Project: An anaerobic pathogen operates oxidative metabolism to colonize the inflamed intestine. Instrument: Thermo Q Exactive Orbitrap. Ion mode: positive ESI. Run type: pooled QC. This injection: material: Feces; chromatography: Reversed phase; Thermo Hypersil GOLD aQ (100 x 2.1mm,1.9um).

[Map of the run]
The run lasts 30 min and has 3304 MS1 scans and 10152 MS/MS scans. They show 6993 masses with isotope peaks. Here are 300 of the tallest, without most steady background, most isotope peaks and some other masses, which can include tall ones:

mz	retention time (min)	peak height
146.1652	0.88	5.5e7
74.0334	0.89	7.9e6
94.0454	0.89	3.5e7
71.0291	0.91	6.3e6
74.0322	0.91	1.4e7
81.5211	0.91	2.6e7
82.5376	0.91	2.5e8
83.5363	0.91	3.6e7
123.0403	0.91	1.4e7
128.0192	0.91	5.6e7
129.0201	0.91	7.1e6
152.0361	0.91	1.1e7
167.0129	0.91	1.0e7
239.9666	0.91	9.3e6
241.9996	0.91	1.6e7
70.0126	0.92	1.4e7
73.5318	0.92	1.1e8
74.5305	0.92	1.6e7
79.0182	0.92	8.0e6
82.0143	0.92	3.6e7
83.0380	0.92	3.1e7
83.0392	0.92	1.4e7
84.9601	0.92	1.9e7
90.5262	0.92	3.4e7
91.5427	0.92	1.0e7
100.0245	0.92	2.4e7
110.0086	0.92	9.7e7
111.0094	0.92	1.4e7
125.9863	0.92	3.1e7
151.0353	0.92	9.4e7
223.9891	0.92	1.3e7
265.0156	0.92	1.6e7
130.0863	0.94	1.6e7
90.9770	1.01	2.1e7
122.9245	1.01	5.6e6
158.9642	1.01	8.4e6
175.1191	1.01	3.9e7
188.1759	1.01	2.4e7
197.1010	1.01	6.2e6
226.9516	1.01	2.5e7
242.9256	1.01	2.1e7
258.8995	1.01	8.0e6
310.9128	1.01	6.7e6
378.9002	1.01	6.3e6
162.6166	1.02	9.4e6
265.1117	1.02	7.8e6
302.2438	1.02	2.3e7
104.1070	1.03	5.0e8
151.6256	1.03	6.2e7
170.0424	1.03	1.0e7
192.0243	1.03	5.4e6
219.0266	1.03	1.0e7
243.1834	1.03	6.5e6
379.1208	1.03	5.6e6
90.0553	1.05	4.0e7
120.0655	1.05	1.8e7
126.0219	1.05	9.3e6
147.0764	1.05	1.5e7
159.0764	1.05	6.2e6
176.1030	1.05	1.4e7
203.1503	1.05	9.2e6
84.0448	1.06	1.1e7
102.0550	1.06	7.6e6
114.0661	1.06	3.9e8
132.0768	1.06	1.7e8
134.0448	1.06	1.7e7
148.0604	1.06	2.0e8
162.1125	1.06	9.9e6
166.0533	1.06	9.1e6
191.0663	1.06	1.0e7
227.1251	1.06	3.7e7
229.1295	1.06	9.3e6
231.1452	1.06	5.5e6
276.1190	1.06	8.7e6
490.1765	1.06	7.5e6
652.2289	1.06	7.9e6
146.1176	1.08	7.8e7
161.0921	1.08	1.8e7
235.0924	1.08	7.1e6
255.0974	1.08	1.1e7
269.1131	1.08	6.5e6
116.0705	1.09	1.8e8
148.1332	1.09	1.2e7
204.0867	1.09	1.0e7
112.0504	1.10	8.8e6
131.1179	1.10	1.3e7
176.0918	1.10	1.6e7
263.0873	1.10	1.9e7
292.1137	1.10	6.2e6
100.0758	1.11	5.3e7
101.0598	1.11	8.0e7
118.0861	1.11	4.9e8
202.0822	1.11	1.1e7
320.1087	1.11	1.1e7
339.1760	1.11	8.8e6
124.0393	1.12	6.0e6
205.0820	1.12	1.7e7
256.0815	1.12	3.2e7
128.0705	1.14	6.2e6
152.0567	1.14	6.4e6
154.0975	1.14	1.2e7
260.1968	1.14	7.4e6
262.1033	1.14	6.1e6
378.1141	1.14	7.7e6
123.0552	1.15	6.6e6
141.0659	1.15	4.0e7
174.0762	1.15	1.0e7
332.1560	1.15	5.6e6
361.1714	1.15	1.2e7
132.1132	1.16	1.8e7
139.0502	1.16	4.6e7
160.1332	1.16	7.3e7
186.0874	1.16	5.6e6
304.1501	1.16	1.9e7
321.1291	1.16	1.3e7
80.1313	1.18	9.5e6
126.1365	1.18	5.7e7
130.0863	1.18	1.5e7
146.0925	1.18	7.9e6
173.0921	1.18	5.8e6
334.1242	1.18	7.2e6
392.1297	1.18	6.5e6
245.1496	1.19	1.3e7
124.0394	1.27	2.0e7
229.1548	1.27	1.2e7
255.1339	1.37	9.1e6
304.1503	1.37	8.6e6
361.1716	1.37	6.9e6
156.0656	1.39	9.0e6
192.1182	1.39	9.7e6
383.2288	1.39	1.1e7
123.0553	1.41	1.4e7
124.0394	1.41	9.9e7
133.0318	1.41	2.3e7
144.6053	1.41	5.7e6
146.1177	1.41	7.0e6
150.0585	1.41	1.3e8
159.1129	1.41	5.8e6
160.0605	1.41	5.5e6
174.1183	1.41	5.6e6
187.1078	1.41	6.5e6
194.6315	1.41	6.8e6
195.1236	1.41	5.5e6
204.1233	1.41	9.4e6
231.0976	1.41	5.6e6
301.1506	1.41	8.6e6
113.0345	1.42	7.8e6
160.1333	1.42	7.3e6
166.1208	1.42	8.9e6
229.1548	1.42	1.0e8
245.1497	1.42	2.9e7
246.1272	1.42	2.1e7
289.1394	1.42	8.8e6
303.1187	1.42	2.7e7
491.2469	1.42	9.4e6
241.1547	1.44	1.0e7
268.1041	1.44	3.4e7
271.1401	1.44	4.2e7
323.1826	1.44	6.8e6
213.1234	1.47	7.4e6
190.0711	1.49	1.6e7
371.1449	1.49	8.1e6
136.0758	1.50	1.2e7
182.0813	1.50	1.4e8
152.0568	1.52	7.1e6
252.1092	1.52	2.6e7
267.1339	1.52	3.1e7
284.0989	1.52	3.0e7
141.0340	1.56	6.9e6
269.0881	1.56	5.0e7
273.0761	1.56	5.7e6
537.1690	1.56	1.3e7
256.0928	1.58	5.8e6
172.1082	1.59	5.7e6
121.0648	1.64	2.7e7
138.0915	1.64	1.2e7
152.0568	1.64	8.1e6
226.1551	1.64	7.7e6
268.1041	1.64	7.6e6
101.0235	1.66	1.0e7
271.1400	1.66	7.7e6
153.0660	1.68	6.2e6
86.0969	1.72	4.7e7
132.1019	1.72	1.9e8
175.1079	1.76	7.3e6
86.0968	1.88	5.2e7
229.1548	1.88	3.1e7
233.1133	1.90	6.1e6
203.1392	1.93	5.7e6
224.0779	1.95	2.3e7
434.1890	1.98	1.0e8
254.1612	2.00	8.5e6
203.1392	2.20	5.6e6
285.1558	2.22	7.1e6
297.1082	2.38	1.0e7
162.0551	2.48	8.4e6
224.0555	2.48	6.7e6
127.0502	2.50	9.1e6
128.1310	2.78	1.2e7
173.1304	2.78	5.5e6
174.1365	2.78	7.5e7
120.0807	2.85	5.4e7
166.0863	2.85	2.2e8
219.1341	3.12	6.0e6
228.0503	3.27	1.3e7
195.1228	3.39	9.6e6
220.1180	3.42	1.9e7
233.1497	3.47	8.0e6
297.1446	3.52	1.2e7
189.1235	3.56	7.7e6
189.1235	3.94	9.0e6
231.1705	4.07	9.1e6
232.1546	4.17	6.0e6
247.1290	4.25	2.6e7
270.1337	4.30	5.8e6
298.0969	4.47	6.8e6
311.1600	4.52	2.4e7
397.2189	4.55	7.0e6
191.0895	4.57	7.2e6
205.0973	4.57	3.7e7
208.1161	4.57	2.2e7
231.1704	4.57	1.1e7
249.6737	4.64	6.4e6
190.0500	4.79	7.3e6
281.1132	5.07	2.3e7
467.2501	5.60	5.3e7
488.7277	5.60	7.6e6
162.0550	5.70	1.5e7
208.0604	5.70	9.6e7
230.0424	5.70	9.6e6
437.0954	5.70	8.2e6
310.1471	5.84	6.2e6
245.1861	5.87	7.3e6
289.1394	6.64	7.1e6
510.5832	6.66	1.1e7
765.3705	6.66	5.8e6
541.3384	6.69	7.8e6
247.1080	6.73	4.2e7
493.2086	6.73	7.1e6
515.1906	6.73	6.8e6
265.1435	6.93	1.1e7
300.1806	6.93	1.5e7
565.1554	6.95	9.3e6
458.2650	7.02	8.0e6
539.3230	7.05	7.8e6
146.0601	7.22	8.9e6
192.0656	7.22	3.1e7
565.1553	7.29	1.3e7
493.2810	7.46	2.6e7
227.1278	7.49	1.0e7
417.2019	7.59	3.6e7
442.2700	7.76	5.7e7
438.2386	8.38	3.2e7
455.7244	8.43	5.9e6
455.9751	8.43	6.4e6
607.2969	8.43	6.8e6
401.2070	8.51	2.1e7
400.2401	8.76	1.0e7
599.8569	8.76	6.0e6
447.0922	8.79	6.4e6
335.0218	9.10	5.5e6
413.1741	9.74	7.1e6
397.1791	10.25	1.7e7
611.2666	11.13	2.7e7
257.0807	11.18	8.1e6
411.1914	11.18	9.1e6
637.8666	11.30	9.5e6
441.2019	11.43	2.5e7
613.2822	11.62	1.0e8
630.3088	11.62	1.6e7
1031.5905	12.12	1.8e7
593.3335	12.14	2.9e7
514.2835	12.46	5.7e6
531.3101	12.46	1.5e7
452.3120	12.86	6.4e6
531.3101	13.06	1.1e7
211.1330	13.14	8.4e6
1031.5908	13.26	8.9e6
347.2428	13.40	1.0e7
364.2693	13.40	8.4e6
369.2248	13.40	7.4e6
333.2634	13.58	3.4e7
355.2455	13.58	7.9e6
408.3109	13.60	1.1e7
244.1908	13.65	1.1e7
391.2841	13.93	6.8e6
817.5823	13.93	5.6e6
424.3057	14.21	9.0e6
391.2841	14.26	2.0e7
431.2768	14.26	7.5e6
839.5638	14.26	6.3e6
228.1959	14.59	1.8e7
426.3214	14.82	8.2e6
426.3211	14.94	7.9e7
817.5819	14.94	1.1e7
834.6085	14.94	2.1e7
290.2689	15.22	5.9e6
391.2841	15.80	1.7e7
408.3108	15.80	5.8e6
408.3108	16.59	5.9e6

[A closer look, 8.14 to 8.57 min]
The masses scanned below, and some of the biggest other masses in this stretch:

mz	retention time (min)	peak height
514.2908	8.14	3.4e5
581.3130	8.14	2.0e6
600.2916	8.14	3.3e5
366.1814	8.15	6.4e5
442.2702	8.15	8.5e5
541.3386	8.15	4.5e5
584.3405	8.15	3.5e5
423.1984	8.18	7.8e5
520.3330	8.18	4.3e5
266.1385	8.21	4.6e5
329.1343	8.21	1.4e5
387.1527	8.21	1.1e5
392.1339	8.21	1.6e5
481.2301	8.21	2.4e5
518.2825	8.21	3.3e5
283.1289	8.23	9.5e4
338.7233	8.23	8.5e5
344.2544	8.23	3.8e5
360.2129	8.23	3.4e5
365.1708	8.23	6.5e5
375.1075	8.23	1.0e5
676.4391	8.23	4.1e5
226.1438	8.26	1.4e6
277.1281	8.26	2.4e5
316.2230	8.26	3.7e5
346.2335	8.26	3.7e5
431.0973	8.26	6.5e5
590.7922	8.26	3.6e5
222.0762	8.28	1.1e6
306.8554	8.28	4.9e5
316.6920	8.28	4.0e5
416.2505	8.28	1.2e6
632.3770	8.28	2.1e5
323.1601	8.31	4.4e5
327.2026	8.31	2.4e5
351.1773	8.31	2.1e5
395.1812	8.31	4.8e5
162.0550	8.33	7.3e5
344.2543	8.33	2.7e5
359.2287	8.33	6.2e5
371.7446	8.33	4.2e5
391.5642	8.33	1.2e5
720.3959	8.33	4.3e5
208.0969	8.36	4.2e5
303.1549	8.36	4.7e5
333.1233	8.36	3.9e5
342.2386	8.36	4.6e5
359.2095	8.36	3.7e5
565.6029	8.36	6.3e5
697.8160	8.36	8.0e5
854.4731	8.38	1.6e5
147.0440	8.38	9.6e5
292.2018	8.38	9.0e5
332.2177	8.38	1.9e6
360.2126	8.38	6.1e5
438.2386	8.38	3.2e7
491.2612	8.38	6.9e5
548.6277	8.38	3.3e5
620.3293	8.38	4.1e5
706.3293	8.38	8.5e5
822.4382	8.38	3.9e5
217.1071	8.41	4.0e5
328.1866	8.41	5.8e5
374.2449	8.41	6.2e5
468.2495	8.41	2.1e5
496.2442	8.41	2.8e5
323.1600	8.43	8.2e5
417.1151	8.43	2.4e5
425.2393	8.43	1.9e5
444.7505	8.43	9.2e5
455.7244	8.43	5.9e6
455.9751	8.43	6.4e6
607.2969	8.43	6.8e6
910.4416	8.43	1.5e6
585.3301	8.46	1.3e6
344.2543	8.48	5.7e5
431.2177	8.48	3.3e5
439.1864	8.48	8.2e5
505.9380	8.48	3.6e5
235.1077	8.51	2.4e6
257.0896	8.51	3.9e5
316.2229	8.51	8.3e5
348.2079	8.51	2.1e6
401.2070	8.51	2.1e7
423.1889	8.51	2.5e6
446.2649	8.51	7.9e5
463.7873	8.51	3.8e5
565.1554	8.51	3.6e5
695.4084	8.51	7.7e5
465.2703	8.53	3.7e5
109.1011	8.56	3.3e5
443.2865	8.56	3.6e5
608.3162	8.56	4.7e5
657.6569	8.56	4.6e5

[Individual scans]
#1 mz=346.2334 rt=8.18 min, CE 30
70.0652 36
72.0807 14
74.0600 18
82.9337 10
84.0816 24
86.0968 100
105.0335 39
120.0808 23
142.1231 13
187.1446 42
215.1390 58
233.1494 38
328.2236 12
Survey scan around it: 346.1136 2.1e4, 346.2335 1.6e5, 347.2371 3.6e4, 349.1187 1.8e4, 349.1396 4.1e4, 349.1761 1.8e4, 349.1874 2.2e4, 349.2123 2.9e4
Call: C16H32N3O5+; most likely C16H31N3O5 as [M+H]+. No structure assigned. Likely class: Polypeptides.
Structure candidates for C16H31N3O5 [M+H]+, most likely first: 0.13 Thr-Ile-Ile, CCC(C)C(NC(=O)C(NC(=O)C(N)C(C)O)C(C)CC)C(=O)O | 0.07 Thr-Ile-Leu, CCC(C)C(NC(=O)C(N)C(C)O)C(=O)NC(CC(C)C)C(=O)O | 0.05 Thr-Leu-Ile, CCC(C)C(NC(=O)C(CC(C)C)NC(=O)C(N)C(C)O)C(=O)O | 0.75 other
Fragment ions: 70.0652 C4H8N+ | 72.0807 C4H10N+ | 74.0600 C3H8NO+ | 84.0816 C5H10N+ | 86.0968 C5H12N+ | 105.0335 C7H5O+ | 120.0808 C8H10N+ | 142.1231 C8H16NO+ | 187.1446 C9H19N2O2+ | 215.1390 C10H19N2O3+ | 233.1494 C10H21N2O4+ | 328.2236 C16H30N3O4+

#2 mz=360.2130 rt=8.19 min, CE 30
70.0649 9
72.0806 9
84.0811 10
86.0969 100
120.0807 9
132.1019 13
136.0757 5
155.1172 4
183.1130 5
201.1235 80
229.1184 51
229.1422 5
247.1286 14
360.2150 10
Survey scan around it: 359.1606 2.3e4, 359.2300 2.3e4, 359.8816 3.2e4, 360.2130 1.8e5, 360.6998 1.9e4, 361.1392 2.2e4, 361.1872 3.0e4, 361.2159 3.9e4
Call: C16H30N3O6+; most likely C16H29N3O6 as [M+H]+. No structure assigned.
Structure candidates for C16H29N3O6 [M+H]+, most likely first: 0.13 Ile-Asp-Ile, CCC(C)C(N)C(=O)NC(CC(=O)O)C(=O)NC(C(=O)O)C(C)CC | 0.08 Leu-Asp-Ile, CCC(C)C(NC(=O)C(CC(=O)O)NC(=O)C(N)CC(C)C)C(=O)O | 0.06 Ile-Asp-Leu, CCC(C)C(N)C(=O)NC(CC(=O)O)C(=O)NC(CC(C)C)C(=O)O | 0.06 Leu-Asp-Leu, CC(C)CC(N)C(=O)NC(CC(=O)O)C(=O)NC(CC(C)C)C(=O)O | 0.67 other
Fragment ions: 70.0649 C4H8N+ | 72.0806 C4H10N+ | 84.0811 C5H10N+ | 86.0969 C5H12N+ | 120.0807 C8H10N+ | 132.1019 C6H14NO2+ | 136.0757 C8H10NO+ | 155.1172 C8H15N2O+ | 183.1130 C9H15N2O2+ | 201.1235 C9H17N2O3+ | 229.1184 C10H17N2O4+ | 247.1286 C10H19N2O5+ | 360.2150 C16H30N3O6+ precursor

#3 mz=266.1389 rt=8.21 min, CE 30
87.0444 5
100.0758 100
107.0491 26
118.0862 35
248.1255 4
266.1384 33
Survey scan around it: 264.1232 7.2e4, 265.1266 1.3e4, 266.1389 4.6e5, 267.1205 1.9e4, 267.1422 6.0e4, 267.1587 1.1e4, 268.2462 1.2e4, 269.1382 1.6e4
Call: Composition C14H20NO4+; not identified further.
Fragment ions: 87.0444 C4H7O2+ | 100.0758 C5H10NO+ | 107.0491 C7H7O+ | 118.0862 C5H12NO2+ | 266.1384 C14H20NO4+ precursor

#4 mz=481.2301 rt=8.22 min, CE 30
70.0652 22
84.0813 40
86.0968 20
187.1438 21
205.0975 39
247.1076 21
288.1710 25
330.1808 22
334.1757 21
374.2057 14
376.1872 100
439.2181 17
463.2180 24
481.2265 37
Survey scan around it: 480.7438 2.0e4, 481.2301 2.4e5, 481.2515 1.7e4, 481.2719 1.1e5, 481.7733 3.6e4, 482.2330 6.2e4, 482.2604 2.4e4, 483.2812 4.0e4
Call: C22H33N4O8+; most likely C22H32N4O8 as [M+H]+. No structure assigned.
Fragment ions: 70.0652 C4H8N+ | 84.0813 C5H10N+ | 86.0968 C5H12N+ | 187.1438 C9H19N2O2+ | 205.0975 C11H13N2O2+ | 247.1076 C13H15N2O3+ | 288.1710 C16H22N3O2+ | 330.1808 C18H24N3O3+ | 334.1757 C17H24N3O4+ | 374.2057 C17H30N2O7+• | 376.1872 C19H26N3O5+ | 439.2181 C20H31N4O7+ | 463.2180 C22H31N4O7+ | 481.2265 C22H33N4O8+ precursor

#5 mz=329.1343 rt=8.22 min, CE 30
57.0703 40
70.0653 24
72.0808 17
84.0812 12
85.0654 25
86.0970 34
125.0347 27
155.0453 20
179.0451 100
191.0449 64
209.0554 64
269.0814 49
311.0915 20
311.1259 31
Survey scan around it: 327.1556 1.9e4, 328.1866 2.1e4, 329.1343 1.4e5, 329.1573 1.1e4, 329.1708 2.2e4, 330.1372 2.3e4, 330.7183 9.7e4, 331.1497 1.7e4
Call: C14H21N2O7+; most likely C14H20N2O7 as [M+H]+. No structure assigned.
Fragment ions: 57.0703 C4H9+ | 70.0653 C4H8N+ | 72.0808 C4H10N+ | 84.0812 C5H10N+ | 85.0654 C5H9O+ | 86.0970 C5H12N+ | 125.0347 C5H5N2O2+ | 155.0453 C6H7N2O3+ | 179.0451 C8H7N2O3+ | 209.0554 C9H9N2O4+

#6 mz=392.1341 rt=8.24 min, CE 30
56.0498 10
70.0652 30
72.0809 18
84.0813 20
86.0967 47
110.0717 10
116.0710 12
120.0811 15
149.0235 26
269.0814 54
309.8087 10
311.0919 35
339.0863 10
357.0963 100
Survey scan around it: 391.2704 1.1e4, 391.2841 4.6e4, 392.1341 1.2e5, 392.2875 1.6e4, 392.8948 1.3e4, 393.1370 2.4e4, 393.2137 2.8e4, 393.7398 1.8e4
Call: Composition C19H22NO8+; not identified further.
Fragment ions: 149.0235 C8H5O3+ | 269.0814 C16H13O4+ | 311.0919 C18H15O5+ | 339.0863 C19H15O6+ | 357.0963 C19H17O7+

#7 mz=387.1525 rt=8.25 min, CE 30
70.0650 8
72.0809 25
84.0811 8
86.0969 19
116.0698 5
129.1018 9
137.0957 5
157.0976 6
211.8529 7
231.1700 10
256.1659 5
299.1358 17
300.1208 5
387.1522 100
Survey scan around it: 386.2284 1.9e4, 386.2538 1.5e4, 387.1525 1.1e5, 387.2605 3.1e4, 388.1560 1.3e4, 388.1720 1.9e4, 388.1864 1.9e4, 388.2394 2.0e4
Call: C18H24N2NaO6+; most likely C18H24N2O6 as [M+Na]+. No structure assigned. Likely class: Cinnamic acids and derivatives. This ion alone may not settle the call.
Fragment ions: 70.0650 C4H8N+ | 72.0809 C4H10N+ | 84.0811 C5H10N+ | 86.0969 C5H12N+ | 116.0698 C5H10NO2+ | 129.1018 C6H13N2O+ | 137.0957 C9H13O+ | 157.0976 C7H13N2O2+ | 299.1358 C14H21NO6+• | 300.1208 C15H19NNaO4+ | 387.1522 C18H24N2NaO6+ precursor

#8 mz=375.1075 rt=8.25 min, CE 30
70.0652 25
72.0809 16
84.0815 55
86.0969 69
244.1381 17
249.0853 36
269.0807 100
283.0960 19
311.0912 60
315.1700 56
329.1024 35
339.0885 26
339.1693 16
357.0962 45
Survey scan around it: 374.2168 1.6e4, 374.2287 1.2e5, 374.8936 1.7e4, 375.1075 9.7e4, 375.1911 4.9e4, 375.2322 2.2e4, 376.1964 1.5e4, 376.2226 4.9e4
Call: Neutral losses: H2O to 357.0962, CH2O2 to 329.1024, CH2O2 + H2O to 311.0912. Small ions: 86.0969 C5H12N+, 72.0809 C4H10N+, 70.0652 C4H8N+. Formula candidates: C11H23N2O10S+, score 0.50.

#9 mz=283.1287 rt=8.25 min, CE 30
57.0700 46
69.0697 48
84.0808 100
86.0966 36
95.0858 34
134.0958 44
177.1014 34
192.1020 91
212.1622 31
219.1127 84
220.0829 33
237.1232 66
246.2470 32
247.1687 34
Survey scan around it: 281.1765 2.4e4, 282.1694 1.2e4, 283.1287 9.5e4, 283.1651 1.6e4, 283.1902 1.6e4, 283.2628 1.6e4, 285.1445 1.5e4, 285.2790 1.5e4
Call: Ion formula probably C13H19N2O5+. This ion alone may not settle the call.
Fragment ions: 57.0700 C4H9+ | 69.0697 C5H9+ | 84.0808 C5H10N+ | 86.0966 C5H12N+ | 95.0858 C7H11+ | 134.0958 C9H12N+ | 177.1014 C10H13N2O+ | 192.1020 C11H14NO2+ | 219.1127 C12H15N2O2+ | 237.1232 C12H17N2O3+

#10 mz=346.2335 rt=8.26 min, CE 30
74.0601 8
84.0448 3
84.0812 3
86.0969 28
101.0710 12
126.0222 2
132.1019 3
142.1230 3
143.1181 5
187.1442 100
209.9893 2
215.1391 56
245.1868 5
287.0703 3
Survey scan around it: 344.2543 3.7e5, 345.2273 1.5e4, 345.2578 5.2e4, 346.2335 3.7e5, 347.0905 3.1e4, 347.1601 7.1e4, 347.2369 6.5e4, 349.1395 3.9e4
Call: C16H32N3O5+; most likely C16H31N3O5 as [M+H]+. No structure assigned. Likely class: Polypeptides.
Structure candidates for C16H31N3O5 [M+H]+, most likely first: 0.13 Thr-Ile-Ile, CCC(C)C(NC(=O)C(NC(=O)C(N)C(C)O)C(C)CC)C(=O)O | 0.07 Thr-Ile-Leu, CCC(C)C(NC(=O)C(N)C(C)O)C(=O)NC(CC(C)C)C(=O)O | 0.05 Thr-Leu-Ile, CCC(C)C(NC(=O)C(CC(C)C)NC(=O)C(N)C(C)O)C(=O)O | 0.75 other
Fragment ions: 74.0601 C3H8NO+ | 86.0969 C5H12N+ | 101.0710 C4H9N2O+ | 143.1181 C7H15N2O+ | 187.1442 C9H19N2O2+ | 215.1391 C10H19N2O3+ | 245.1868 C12H25N2O3+

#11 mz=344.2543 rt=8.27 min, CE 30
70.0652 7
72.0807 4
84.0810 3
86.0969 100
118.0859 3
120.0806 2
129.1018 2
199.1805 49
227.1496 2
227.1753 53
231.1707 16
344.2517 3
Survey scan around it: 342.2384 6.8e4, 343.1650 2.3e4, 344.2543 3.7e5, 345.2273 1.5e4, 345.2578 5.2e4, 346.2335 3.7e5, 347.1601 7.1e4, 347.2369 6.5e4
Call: C17H34N3O4+; most likely C17H33N3O4 as [M+H]+. No structure assigned.
Structure candidates for C17H33N3O4 [M+H]+, most likely first: 0.18 Ile-Ile-Val, CCC(C)C(N)C(=O)NC(C(=O)NC(C(=O)O)C(C)C)C(C)CC | 0.07 Leu-Ile-Val, CCC(C)C(NC(=O)C(N)CC(C)C)C(=O)NC(C(=O)O)C(C)C | 0.07 Ile-Leu-Val, CCC(C)C(N)C(=O)NC(CC(C)C)C(=O)NC(C(=O)O)C(C)C | 0.05 Leu-Leu-Val, CC(C)CC(N)C(=O)NC(CC(C)C)C(=O)NC(C(=O)O)C(C)C | 0.63 other
Fragment ions: 70.0652 C4H8N+ | 72.0807 C4H10N+ | 86.0969 C5H12N+ | 199.1805 C11H23N2O+ | 227.1753 C12H23N2O2+ | 231.1707 C11H23N2O3+ | 344.2517 C17H34N3O4+ precursor

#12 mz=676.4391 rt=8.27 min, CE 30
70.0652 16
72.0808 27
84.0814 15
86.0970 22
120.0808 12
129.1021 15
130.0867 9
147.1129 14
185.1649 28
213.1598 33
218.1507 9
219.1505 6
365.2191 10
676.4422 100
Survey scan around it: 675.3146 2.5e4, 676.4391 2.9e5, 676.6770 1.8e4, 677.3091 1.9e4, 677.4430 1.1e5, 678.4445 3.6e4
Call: C34H58N7O7+; most likely C34H57N7O7 as [M+H]+. No structure assigned.
Fragment ions: 70.0652 C4H8N+ | 72.0808 C4H10N+ | 84.0814 C5H10N+ | 86.0970 C5H12N+ | 120.0808 C8H10N+ | 129.1021 C6H13N2O+ | 130.0867 C6H12NO2+ | 147.1129 C6H15N2O2+ | 185.1649 C10H21N2O+ | 213.1598 C11H21N2O2+ | 218.1507 C9H20N3O3+ | 365.2191 C18H29N4O4+ | 676.4422 C34H58N7O7+ precursor

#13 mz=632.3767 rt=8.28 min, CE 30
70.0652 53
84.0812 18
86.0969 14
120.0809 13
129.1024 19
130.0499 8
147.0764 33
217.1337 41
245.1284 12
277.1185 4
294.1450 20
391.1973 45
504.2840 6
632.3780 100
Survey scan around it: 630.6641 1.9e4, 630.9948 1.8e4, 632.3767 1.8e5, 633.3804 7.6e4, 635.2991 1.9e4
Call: C31H50N7O7+; most likely C31H49N7O7 as [M+H]+. No structure assigned. Likely class: Polypeptides.
Fragment ions: 70.0652 C4H8N+ | 84.0812 C5H10N+ | 86.0969 C5H12N+ | 120.0809 C8H10N+ | 129.1024 C6H13N2O+ | 130.0499 C5H8NO3+ | 147.0764 C5H11N2O3+ | 217.1337 C13H17N2O+ | 245.1284 C14H17N2O2+ | 277.1185 C14H17N2O4+ | 294.1450 C14H20N3O4+ | 391.1973 C19H27N4O5+ | 632.3780 C31H50N7O7+ precursor

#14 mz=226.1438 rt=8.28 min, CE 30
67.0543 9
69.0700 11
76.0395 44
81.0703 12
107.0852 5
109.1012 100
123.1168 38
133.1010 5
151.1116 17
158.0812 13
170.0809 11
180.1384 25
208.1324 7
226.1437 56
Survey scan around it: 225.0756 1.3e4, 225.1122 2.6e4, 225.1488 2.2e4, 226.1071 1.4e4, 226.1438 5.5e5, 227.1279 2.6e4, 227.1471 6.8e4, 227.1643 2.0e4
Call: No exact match. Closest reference: *N=CC(=O)O with * = one 8:1 acyl chain ([M+H]+ 198.1125), shifted by +28.0313 (+C2H4). Ion C12H20NO3+, neutral C12H19NO3. The formula is firmer than the structure.
Fragment ions: 67.0543 C5H7+ | 76.0395 C2H6NO2+ | 81.0703 C6H9+ | 107.0852 C8H11+ | 109.1012 C8H13+ | 123.1168 C9H15+ | 133.1010 C10H13+ | 151.1116 C10H15O+ | 180.1384 C11H18NO+ | 226.1437 C12H20NO3+ precursor

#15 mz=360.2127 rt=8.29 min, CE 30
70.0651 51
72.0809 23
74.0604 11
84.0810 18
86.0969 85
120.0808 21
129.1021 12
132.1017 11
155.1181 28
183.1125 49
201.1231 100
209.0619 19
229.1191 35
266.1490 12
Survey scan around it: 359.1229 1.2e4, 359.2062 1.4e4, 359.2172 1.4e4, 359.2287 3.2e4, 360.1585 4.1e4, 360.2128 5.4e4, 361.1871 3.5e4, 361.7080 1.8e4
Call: C16H30N3O6+; most likely C16H29N3O6 as [M+H]+. No structure assigned.
Structure candidates for C16H29N3O6 [M+H]+, most likely first: 0.11 Ile-Asp-Ile, CCC(C)C(N)C(=O)NC(CC(=O)O)C(=O)NC(C(=O)O)C(C)CC | 0.08 Leu-Asp-Leu, CC(C)CC(N)C(=O)NC(CC(=O)O)C(=O)NC(CC(C)C)C(=O)O | 0.07 Leu-Asp-Ile, CCC(C)C(NC(=O)C(CC(=O)O)NC(=O)C(N)CC(C)C)C(=O)O | 0.06 Ile-Asp-Leu, CCC(C)C(N)C(=O)NC(CC(=O)O)C(=O)NC(CC(C)C)C(=O)O | 0.68 other
Fragment ions: 70.0651 C4H8N+ | 72.0809 C4H10N+ | 74.0604 C3H8NO+ | 84.0810 C5H10N+ | 86.0969 C5H12N+ | 120.0808 C8H10N+ | 129.1021 C6H13N2O+ | 132.1017 C6H14NO2+ | 155.1181 C8H15N2O+ | 183.1125 C9H15N2O2+ | 201.1231 C9H17N2O3+ | 229.1191 C10H17N2O4+

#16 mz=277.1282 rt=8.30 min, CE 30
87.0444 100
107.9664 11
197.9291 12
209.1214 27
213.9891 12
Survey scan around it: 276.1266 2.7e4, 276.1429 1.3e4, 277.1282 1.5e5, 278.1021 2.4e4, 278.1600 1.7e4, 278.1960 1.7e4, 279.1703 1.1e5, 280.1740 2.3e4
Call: Composition C12H21O7+; not identified further.
Structure candidates for C12H20O7 [M+H]+, most likely first: 0.28 3R-[3R-(3R-Hydroxybutyryloxy)-butyryloxy)buteric acid, CC(O)CC(=O)OC(C)CC(=O)OC(C)CC(=O)O | 0.72 other
Fragment ions: 87.0444 C4H7O2+

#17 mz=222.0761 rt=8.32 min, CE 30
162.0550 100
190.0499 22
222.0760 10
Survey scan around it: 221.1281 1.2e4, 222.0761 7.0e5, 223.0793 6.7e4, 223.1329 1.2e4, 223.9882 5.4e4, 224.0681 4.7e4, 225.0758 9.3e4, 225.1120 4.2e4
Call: Composition C11H12NO4+; not identified further.
Fragment ions: 162.0550 C9H8NO2+ | 190.0499 C10H8NO3+ | 222.0760 C11H12NO4+ precursor

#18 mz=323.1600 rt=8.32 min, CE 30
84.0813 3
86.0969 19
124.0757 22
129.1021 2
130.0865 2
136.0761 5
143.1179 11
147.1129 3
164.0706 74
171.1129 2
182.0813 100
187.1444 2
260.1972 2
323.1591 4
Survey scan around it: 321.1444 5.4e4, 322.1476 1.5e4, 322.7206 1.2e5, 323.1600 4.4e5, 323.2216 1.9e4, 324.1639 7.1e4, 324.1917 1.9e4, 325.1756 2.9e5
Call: Ion formula probably C16H23N2O5+.
Fragment ions: 86.0969 C5H12N+ | 124.0757 C7H10NO+ | 136.0761 C8H10NO+ | 143.1179 C7H15N2O+ | 164.0706 C9H10NO2+ | 182.0813 C9H12NO3+ | 323.1591 C16H23N2O5+ precursor

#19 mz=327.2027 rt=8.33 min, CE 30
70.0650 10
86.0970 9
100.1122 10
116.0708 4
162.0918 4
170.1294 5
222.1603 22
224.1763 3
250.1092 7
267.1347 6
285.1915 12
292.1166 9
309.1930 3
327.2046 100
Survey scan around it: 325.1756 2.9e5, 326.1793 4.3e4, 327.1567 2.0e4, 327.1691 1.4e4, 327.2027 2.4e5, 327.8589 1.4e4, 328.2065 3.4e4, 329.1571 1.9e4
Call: C15H27N4O4+; most likely C15H26N4O4 as [M+H]+. No structure assigned. Likely class: Carboxylic acids and derivatives.
Fragment ions: 70.0650 C4H8N+ | 86.0970 C5H12N+ | 100.1122 C6H14N+ | 116.0708 C5H10NO2+ | 162.0918 C10H12NO+ | 170.1294 C8H16N3O+ | 222.1603 C12H20N3O+ | 224.1763 C12H22N3O+ | 267.1347 C13H19N2O4+ | 285.1915 C13H25N4O3+ | 309.1930 C15H25N4O3+ | 327.2046 C15H27N4O4+ precursor

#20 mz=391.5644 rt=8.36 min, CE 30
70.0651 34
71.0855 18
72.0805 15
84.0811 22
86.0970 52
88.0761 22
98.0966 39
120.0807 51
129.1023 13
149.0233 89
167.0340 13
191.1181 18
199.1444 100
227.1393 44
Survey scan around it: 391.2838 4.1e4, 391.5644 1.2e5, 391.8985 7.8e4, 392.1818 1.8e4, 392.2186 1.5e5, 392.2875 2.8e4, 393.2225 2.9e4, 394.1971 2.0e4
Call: Small ions: 129.1023 C6H13N2O+, 120.0807 C8H10N+, 98.0966 C6H12N+, 88.0761 C4H10NO+, 86.0970 C5H12N+, 84.0811 C5H10N+, 72.0805 C4H10N+, 71.0855 C5H11+, 70.0651 C4H8N+. The spectrum may be mixed.

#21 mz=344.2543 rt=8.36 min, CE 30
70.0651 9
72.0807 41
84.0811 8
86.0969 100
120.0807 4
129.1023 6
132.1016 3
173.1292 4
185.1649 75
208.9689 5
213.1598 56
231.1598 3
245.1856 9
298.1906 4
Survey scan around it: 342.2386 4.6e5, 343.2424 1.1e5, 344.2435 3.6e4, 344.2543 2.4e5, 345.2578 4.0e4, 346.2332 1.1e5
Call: C17H34N3O4+; most likely C17H33N3O4 as [M+H]+. No structure assigned. Likely class: Polypeptides.
Structure candidates for C17H33N3O4 [M+H]+, most likely first: 0.06 Val-Ile-Ile, CCC(C)C(NC(=O)C(NC(=O)C(N)C(C)C)C(C)CC)C(=O)O | 0.04 Val-Ile-Leu, CCC(C)C(NC(=O)C(N)C(C)C)C(=O)NC(CC(C)C)C(=O)O | 0.03 Val-Leu-Ile, CCC(C)C(NC(=O)C(CC(C)C)NC(=O)C(N)C(C)C)C(=O)O | 0.87 other
Fragment ions: 70.0651 C4H8N+ | 72.0807 C4H10N+ | 84.0811 C5H10N+ | 86.0969 C5H12N+ | 120.0807 C8H10N+ | 129.1023 C6H13N2O+ | 173.1292 C8H17N2O2+ | 185.1649 C10H21N2O+ | 213.1598 C11H21N2O2+ | 245.1856 C12H25N2O3+

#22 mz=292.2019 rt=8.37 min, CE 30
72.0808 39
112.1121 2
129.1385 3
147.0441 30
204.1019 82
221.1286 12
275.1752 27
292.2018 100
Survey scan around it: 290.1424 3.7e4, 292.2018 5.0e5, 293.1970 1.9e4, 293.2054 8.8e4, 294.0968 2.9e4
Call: Composition C16H26N3O2+; not identified further.
Fragment ions: 72.0808 C4H10N+ | 147.0441 C9H7O2+ | 204.1019 C12H14NO2+ | 221.1286 C12H17N2O2+ | 275.1752 C16H23N2O2+ | 292.2018 C16H26N3O2+ precursor

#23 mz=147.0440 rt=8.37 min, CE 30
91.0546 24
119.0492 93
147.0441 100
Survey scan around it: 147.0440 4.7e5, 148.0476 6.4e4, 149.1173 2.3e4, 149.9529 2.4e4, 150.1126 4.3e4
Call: Composition C9H7O2+; not identified further. May be an in-source fragment.
Fragment ions: 91.0546 C7H7+ | 119.0492 C8H7O+ | 147.0441 C9H7O2+ precursor

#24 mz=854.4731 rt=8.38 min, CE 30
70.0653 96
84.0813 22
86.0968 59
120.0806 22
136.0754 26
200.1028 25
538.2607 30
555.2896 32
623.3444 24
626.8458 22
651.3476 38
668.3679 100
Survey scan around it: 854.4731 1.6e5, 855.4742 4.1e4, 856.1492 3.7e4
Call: Small ions: 136.0754 C8H10NO+, 120.0806 C8H10N+, 86.0968 C5H12N+, 84.0813 C5H10N+, 70.0653 C4H8N+.

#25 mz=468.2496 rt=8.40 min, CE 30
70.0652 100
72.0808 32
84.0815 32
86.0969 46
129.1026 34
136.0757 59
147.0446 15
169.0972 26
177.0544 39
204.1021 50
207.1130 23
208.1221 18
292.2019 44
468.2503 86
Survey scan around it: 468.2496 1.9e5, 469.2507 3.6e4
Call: C26H34N3O5+; most likely C26H33N3O5 as [M+H]+. No structure assigned.
Structure candidates for C26H33N3O5 [M+H]+, most likely first: 0.07 COc1cc(C=CC(=O)N(CCCCN)CCCNC(=O)C=Cc2ccc(O)cc2)ccc1O | 0.03 COc1cc(C=CC(=O)N(CCCN)CCCCNC(=O)C=Cc2ccc(O)cc2)ccc1O | 0.90 other
Fragment ions: 70.0652 C4H8N+ | 72.0808 C4H10N+ | 84.0815 C5H10N+ | 86.0969 C5H12N+ | 129.1026 C6H13N2O+ | 136.0757 C8H10NO+ | 147.0446 C9H7O2+ | 169.0972 C8H13N2O2+ | 177.0544 C10H9O3+ | 204.1021 C12H14NO2+ | 207.1130 C11H15N2O2+ | 292.2019 C16H26N3O2+ | 468.2503 C26H34N3O5+ precursor

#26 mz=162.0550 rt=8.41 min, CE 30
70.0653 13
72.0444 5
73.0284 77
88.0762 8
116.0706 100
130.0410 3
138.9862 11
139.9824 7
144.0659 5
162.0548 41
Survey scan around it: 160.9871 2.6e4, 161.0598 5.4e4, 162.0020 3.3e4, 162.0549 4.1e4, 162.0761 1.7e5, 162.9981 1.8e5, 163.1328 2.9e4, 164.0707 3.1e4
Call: Composition C9H8NO2+; not identified further. The spectrum may be mixed.

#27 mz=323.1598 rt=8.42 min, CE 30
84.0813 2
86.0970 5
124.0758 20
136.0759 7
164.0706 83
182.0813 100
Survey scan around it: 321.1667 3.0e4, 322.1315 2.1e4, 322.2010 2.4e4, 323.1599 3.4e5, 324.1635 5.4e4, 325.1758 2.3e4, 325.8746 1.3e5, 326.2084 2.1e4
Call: Ion formula probably C16H23N2O5+.
Fragment ions: 86.0970 C5H12N+ | 124.0758 C7H10NO+ | 136.0759 C8H10NO+ | 164.0706 C9H10NO2+ | 182.0813 C9H12NO3+

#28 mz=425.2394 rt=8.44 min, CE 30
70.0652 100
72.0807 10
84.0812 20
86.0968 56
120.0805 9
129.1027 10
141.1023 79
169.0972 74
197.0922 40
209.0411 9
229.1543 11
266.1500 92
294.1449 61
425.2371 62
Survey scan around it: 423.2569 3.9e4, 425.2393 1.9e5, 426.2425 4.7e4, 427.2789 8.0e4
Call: Small ions: 169.0972 C8H13N2O2+, 141.1023 C7H13N2O+, 129.1027 C6H13N2O+, 120.0805 C8H10N+, 86.0968 C5H12N+, 84.0812 C5H10N+, 72.0807 C4H10N+, 70.0652 C4H8N+. Formula candidates: C20H33N4O6+, score 0.49.

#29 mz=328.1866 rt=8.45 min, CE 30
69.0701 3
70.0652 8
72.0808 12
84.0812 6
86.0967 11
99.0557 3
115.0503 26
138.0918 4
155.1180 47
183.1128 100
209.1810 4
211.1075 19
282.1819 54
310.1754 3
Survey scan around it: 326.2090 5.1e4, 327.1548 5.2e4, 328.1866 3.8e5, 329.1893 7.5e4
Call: Ion formula probably C15H26N3O5+.
Fragment ions: 70.0652 C4H8N+ | 72.0808 C4H10N+ | 84.0812 C5H10N+ | 86.0967 C5H12N+ | 115.0503 C4H7N2O2+ | 155.1180 C8H15N2O+ | 183.1128 C9H15N2O2+ | 211.1075 C10H15N2O3+ | 282.1819 C14H24N3O3+

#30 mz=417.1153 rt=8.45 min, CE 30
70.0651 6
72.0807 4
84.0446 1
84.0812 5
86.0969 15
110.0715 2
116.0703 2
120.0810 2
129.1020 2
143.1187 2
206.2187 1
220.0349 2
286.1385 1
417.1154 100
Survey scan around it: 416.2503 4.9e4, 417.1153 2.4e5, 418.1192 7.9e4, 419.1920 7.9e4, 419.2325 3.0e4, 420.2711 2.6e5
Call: Small ions: 129.1020 C6H13N2O+, 120.0810 C8H10N+, 116.0703 C5H10NO2+, 110.0715 C5H8N3+, 86.0969 C5H12N+, 84.0812 C5H10N+, 84.0446 C4H6NO+, 72.0807 C4H10N+, 70.0651 C4H8N+. Formula candidates: C17H17N6O7+, score 0.49.

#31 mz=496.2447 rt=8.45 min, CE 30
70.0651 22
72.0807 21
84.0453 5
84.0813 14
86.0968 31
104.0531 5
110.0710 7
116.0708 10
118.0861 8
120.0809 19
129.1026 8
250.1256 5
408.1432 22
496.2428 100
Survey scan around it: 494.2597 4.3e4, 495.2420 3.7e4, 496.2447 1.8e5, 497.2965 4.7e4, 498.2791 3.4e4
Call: Ion formula probably C27H34N3O6+.
Structure candidates for C27H33N3O6 [M+H]+, most likely first: 0.09 COc1c2ccc(c1OC)Oc1cc(ccc1O)C=CC(=O)NCCCNCCCCNC(=O)C=C2 | 0.05 COc1cc2cc(OC)c1C=CC(=O)NCCCCNCCCNC(=O)C=Cc1ccc(O)c(c1)O2 | 0.04 COc1cc2ccc1Oc1cc(cc(OC)c1O)C=CC(=O)NCCCCNCCCNC(=O)C=C2 (in silico) | 0.82 other
Fragment ions: 70.0651 C4H8N+ | 72.0807 C4H10N+ | 84.0453 C4H6NO+ | 84.0813 C5H10N+ | 86.0968 C5H12N+ | 110.0710 C5H8N3+ | 116.0708 C5H10NO2+ | 118.0861 C5H12NO2+ | 120.0809 C8H10N+ | 129.1026 C6H13N2O+ | 496.2428 C27H34N3O6+ precursor

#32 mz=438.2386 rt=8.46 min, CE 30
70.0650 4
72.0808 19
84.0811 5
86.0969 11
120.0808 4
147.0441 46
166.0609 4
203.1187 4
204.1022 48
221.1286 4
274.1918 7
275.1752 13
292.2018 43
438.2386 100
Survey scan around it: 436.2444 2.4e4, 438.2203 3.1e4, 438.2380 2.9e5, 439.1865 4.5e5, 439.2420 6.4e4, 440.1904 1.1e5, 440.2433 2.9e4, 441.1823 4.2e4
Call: [M+H]+ of C25H31N3O4. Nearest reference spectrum Dicoumaroyl Spermidine, O=C(C=Cc1ccc(O)cc1)NCCCCNCCCNC(=O)C=Cc1ccc(O)cc1; the fit is partial, so an isomer is as likely. Belongs to Benzene and substituted derivatives.
Fragment ions: 72.0808 C4H10N+ | 147.0441 C9H7O2+ | 203.1187 C12H15N2O+ | 204.1022 C12H14NO2+ | 221.1286 C12H17N2O2+ | 274.1918 C16H24N3O+ | 275.1752 C16H23N2O2+ | 292.2018 C16H26N3O2+ | 438.2386 C25H32N3O4+ precursor

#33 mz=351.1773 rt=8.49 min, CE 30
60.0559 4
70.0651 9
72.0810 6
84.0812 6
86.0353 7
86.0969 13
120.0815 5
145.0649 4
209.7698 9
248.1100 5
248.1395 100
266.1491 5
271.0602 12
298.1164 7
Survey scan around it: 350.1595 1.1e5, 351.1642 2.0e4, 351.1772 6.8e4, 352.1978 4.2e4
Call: Small ions: 86.0969 C5H12N+, 84.0812 C5H10N+, 72.0810 C4H10N+, 70.0651 C4H8N+.

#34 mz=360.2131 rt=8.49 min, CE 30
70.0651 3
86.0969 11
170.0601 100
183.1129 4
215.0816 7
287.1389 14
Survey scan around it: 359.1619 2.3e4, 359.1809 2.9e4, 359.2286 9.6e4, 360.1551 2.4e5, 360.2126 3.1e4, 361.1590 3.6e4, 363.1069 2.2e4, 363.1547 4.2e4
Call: C16H30N3O6+; most likely C16H29N3O6 as [M+H]+. No structure assigned.
Fragment ions: 86.0969 C5H12N+ | 170.0601 C11H8NO+ | 183.1129 C9H15N2O2+

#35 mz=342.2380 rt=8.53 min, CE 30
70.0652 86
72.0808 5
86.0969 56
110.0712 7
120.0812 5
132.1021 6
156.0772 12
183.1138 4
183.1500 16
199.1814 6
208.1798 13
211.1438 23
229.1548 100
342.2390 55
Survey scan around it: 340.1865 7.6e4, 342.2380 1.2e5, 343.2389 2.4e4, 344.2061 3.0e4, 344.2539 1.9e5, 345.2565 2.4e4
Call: C17H31N3O4, seen as [M+H]+. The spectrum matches diprotin A, CCC(C)C(N)C(=O)N1CCCC1C(=O)NC(C(=O)O)C(C)CC (MSI level 2). A positional isomer or stereoisomer could give the same spectrum. (Carboxylic acids and derivatives).
Fragment ions: 70.0652 C4H8N+ | 72.0808 C4H10N+ | 86.0969 C5H12N+ | 132.1021 C6H14NO2+ | 183.1500 C10H19N2O+ | 211.1438 C11H19N2O2+ | 229.1548 C11H21N2O3+ | 342.2390 C17H32N3O4+ precursor

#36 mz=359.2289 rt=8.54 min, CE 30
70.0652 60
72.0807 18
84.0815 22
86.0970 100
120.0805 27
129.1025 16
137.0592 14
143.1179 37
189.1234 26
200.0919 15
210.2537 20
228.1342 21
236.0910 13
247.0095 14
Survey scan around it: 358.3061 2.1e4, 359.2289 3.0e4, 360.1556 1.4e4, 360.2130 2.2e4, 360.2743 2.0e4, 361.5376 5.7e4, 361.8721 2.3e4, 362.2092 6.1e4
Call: Ion formula probably C16H31N4O5+.
Fragment ions: 70.0652 C4H8N+ | 72.0807 C4H10N+ | 84.0815 C5H10N+ | 86.0970 C5H12N+ | 120.0805 C8H10N+ | 129.1025 C6H13N2O+ | 137.0592 C8H9O2+ | 143.1179 C7H15N2O+ | 189.1234 C8H17N2O3+ | 200.0919 C9H14NO4+ | 228.1342 C10H18N3O3+

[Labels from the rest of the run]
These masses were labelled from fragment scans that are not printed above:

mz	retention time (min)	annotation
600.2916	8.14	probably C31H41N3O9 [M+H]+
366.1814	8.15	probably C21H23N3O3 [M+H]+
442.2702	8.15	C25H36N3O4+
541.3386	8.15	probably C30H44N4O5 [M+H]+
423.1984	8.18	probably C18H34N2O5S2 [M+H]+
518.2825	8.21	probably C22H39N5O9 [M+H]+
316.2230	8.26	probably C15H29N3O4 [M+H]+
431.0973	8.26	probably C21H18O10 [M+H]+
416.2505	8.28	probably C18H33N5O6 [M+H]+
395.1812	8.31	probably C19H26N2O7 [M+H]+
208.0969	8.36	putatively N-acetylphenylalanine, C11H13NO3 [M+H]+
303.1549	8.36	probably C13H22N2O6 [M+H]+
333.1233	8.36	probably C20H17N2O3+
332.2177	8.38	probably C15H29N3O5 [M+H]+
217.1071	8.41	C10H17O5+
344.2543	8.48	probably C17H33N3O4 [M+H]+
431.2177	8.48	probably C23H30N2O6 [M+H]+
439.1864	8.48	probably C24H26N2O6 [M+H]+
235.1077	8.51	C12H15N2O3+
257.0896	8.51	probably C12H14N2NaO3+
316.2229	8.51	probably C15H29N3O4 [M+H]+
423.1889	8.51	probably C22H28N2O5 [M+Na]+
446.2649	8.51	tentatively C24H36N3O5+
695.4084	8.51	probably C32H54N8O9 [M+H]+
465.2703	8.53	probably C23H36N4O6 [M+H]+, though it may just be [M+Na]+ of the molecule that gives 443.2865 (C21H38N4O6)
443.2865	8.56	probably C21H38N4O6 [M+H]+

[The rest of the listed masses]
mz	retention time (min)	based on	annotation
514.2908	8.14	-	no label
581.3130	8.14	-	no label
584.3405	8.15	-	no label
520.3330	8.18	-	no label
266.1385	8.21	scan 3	C14H20NO4+
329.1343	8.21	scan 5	probably C14H20N2O7 [M+H]+
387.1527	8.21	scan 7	probably C18H24N2O6 [M+Na]+
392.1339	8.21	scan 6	C19H22NO8+
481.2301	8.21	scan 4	probably C22H32N4O8 [M+H]+
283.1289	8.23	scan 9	tentatively C13H19N2O5+
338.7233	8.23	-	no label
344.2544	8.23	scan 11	probably C17H33N3O4 [M+H]+
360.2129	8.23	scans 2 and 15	probably C16H29N3O6 [M+H]+
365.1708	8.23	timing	probably [M+H]+ of the molecule that gives 387.1527 (C18H24N2O6)
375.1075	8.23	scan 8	no label
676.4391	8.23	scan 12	probably C34H57N7O7 [M+H]+
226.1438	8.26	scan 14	probably C12H19NO3 [M+H]+
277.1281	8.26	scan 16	C12H21O7+
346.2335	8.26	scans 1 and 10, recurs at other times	probably C16H31N3O5 [M+H]+ (perhaps background, or a peak's tail)
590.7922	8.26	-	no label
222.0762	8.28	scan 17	C11H12NO4+
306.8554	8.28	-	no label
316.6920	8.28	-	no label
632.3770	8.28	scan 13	probably C31H49N7O7 [M+H]+
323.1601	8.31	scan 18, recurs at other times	tentatively C16H23N2O5+ (perhaps background, or a peak's tail)
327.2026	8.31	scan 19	probably C15H26N4O4 [M+H]+
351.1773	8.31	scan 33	no label
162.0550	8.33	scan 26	probably C9H8NO2+ (the spectrum may be mixed)
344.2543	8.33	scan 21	probably C17H33N3O4 [M+H]+
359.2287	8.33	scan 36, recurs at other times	tentatively C16H31N4O5+ (perhaps background, or a peak's tail)
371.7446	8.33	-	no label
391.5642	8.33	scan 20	no label
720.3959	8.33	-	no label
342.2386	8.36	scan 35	putatively diprotin A or an isomer, C17H31N3O4 [M+H]+
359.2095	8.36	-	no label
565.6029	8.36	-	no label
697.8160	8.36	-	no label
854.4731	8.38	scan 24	no label
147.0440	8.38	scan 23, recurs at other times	C9H7O2+ (perhaps background, or a peak's tail)
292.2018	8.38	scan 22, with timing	C16H26N3O2+, probably an in-source fragment of the molecule that gives 438.2386 (tentatively Dicoumaroyl Spermidine or an isomer)
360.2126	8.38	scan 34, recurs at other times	probably C16H29N3O6 [M+H]+ (perhaps background, or a peak's tail)
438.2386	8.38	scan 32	tentatively Dicoumaroyl Spermidine or an isomer, C25H31N3O4 [M+H]+
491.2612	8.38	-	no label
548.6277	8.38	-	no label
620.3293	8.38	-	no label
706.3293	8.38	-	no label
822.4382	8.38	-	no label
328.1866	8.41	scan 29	tentatively C15H26N3O5+
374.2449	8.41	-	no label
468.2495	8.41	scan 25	probably C26H33N3O5 [M+H]+
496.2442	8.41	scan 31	tentatively C27H34N3O6+
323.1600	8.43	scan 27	tentatively C16H23N2O5+
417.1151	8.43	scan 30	no label
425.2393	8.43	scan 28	no label
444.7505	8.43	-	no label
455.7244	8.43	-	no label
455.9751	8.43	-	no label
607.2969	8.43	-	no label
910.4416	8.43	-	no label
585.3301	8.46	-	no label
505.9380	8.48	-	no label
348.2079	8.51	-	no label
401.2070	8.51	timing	probably [M+H]+ of the molecule that gives 423.1889 (C22H28N2O5)
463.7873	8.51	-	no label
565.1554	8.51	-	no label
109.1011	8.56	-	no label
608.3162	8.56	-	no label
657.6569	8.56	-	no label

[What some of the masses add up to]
- At 8.21 min, 2 masses probably come from one molecule, C18H24N2O6: 387.1527 [M+Na]+ and 365.1708 [M+H]+.
- At 8.38 min, 2 masses probably come from one molecule, tentatively Dicoumaroyl Spermidine or an isomer (C25H31N3O4): 438.2386 [M+H]+ and 292.2018 fragment.
- At 8.51 min, 2 masses probably come from one molecule, C22H28N2O5: 423.1889 [M+Na]+ and 401.2070 [M+H]+.